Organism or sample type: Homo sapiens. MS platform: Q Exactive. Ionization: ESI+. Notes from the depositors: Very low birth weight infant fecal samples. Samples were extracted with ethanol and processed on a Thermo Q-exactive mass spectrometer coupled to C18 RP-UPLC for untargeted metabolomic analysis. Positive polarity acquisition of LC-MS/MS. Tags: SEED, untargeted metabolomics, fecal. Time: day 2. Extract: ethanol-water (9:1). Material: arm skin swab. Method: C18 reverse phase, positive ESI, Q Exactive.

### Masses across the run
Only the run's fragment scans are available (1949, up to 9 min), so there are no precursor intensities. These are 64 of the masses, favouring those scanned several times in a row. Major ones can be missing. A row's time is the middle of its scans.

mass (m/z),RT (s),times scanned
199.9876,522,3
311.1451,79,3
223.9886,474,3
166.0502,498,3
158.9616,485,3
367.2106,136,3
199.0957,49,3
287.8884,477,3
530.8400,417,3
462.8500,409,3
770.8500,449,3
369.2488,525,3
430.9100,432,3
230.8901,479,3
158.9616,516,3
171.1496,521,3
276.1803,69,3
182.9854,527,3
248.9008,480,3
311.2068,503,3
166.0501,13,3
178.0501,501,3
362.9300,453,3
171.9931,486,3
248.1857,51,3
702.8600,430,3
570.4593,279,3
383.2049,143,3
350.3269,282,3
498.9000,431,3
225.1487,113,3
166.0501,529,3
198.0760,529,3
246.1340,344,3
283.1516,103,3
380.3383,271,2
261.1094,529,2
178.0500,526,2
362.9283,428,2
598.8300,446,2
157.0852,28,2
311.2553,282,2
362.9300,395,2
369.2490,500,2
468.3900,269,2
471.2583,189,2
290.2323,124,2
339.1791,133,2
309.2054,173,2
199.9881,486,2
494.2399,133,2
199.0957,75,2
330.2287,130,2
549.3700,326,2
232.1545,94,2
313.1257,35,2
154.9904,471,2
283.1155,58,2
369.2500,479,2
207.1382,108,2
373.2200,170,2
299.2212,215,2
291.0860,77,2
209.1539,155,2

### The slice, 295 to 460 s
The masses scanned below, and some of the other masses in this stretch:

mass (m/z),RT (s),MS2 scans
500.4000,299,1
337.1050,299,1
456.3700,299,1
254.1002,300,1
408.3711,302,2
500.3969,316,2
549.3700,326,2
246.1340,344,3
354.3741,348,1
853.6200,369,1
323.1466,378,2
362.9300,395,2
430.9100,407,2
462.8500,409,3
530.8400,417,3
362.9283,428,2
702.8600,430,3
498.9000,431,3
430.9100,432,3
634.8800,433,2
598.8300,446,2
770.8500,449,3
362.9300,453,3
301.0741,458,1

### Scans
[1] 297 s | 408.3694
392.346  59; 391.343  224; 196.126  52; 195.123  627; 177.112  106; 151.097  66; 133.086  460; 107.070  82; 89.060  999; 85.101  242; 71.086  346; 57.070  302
Tentatively 2-[2-[2-(2-tetradecoxyethoxy)ethoxy]ethoxy]ethanol, CCCCCCCCCCCCCCOCCOCCOCCOCCO or a related isomer (C22H46O5, [M+NH4]+).
Annotated peaks:
- 57.070 C4H9+
- 71.086 C5H11+
- 85.101 C6H13+
- 107.070 C4H11O3+
- 151.097 C6H15O4+
- 195.123 C8H19O5+
- 391.343 C22H47O5+ loss of NH3

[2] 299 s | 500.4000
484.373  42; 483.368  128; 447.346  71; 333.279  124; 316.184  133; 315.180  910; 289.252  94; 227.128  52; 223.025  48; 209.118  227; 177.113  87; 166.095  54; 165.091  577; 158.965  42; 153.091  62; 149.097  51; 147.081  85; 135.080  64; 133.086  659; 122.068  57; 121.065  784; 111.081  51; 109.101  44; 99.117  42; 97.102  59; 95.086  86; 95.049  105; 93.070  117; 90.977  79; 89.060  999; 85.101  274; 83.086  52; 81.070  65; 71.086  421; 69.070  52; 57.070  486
Low-mass fragments fit 149.097 C10H13O+, 97.102 C7H13+, 95.086 C7H11+, 93.070 C7H9+, 89.060 C4H9O2+, 85.101 C6H13+, 83.086 C6H11+, 81.070 C6H9+, 71.086 C5H11+, 69.070 C5H9+, 57.070 C4H9+. Commonly read as 89.060 (polyethylene glycol unit), though other structures fit.

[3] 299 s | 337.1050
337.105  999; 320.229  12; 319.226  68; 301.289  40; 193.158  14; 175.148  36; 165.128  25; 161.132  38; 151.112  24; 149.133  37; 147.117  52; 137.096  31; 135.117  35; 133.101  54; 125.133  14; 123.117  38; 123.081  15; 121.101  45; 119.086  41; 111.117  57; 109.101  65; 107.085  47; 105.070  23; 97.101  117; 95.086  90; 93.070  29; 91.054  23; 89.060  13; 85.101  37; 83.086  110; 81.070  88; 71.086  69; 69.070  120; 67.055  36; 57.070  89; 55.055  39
Ion C18H18NaO5+, likely [M+Na]+ of C18H18O5; structure open.
Annotated peaks:
- 55.055 C4H7+
- 57.070 C4H9+
- 67.055 C5H7+
- 69.070 C5H9+
- 71.086 C5H11+
- 81.070 C6H9+
- 83.086 C6H11+
- 85.101 C6H13+
- 91.054 C7H7+
- 93.070 C7H9+
- 95.086 C7H11+
- 97.101 C7H13+
- 105.070 C8H9+
- 107.085 C8H11+
- 109.101 C8H13+
- 119.086 C9H11+
- 133.101 C10H13+
- 135.117 C10H15+
- 137.096 C9H13O+
- 147.117 C11H15+ loss of C7H3NaO5
- 151.112 C10H15O+ loss of C8H3NaO4
- 337.105 C18H18NaO5+ precursor

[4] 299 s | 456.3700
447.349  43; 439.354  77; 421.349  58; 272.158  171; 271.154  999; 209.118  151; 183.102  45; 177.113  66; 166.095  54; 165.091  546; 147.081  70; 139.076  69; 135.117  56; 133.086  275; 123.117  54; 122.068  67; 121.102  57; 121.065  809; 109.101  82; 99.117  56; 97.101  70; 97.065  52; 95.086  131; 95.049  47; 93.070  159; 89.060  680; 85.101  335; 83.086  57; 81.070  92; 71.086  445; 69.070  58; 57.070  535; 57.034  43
Low-mass fragments fit 135.117 C10H15+, 123.117 C9H15+, 109.101 C8H13+, 99.117 C7H15+, 97.101 C7H13+, 95.086 C7H11+, 93.070 C7H9+, 89.060 C4H9O2+, 85.101 C6H13+, 83.086 C6H11+, 81.070 C6H9+, 71.086 C5H11+, 69.070 C5H9+, 57.070 C4H9+. Commonly read as 89.060 (polyethylene glycol unit), though other structures fit.

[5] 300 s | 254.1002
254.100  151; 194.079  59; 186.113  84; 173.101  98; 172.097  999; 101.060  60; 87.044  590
Tentatively 2-[acetyl(2-acetyloxyethyl)amino]ethyl acetate, CC(=O)OCCN(CCOC(C)=O)C(C)=O (C10H17NO5, [M+Na]+). Class: Carboxylic acids and derivatives.
Chance of each structure for C10H17NO5 [M+Na]+:
- 2-[acetyl(2-acetyloxyethyl)amino]ethyl acetate, CC(=O)OCCN(CCOC(C)=O)C(C)=O, p=0.64
- something else, p=0.36
Annotated peaks:
- 87.044 C4H7O2+ loss of C6H10NNaO3
- 101.060 C5H9O2+ loss of C5H8NNaO3
- 172.097 C8H14NO3+ loss of C2H3NaO2
- 186.113 C9H16NO3+ loss of CHNaO2
- 194.079 C8H13NNaO3+ loss of C2H4O2
- 254.100 C10H17NNaO5+ precursor

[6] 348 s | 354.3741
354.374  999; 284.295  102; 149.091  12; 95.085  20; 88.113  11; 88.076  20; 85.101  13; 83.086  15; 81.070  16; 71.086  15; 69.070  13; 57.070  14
Formula C23H47NO, ion [M+H]+. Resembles amylamine-C18:0 (CCCCCCCCCCCCCCCCCC(=O)NCCCCC) but not peak for peak; possibly an isomer. Branching and double-bond position are not determined by this spectrum.
Annotated peaks:
- 57.070 C4H9+
- 69.070 C5H9+
- 71.086 C5H11+
- 81.070 C6H9+
- 83.086 C6H11+
- 85.101 C6H13+
- 88.076 C4H10NO+
- 88.113 C5H14N+
- 95.085 C7H11+
- 284.295 C18H38NO+ loss of C5H10
- 354.374 C23H48NO+ precursor

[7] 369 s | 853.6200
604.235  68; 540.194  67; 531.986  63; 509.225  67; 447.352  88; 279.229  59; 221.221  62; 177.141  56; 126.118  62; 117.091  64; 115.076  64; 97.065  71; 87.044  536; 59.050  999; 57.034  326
Ion formula probably C47H90KO10+. Another ion of the same compound would help confirm this.
Annotated peaks:
- 57.034 C3H5O+
- 59.050 C3H7O+
- 87.044 C4H7O2+
- 97.065 C6H9O+
- 115.076 C6H11O2+
- 117.091 C6H13O2+

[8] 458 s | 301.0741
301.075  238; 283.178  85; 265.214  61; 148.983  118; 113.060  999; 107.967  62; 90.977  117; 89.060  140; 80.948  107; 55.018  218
Ion formula probably C18H15NaOP+. Another ion of the same compound would help confirm this. Much of the strong signal is not assigned to this ion.

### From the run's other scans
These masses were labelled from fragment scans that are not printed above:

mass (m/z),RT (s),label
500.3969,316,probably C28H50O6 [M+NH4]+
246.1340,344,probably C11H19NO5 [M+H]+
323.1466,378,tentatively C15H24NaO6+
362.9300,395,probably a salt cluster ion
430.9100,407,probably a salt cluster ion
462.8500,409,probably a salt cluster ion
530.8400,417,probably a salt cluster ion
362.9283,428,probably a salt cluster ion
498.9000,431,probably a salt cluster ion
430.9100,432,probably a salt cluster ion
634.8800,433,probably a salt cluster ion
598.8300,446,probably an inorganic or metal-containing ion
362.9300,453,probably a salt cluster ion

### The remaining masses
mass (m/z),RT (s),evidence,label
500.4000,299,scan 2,unlabelled
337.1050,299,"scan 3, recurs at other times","probably C18H18O5 [M+Na]+ (perhaps background, or a peak's tail)"
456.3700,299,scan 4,unlabelled
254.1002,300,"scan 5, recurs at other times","tentatively 2-[acetyl(2-acetyloxyethyl)amino]ethyl acetate, C10H17NO5 [M+Na]+, usually a lab contaminant (perhaps background, or a peak's tail)"
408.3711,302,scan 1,"tentatively 2-[2-[2-(2-tetradecoxyethoxy)ethoxy]ethoxy]ethanol or an isomer, C22H46O5 [M+NH4]+, usually a lab contaminant"
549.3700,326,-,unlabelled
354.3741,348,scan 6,"tentatively amylamine-C18:0 or an isomer, C23H47NO [M+H]+"
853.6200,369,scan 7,tentatively C47H90KO10+
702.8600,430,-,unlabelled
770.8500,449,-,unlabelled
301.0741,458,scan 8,tentatively C18H15NaOP+ (the spectrum may be mixed)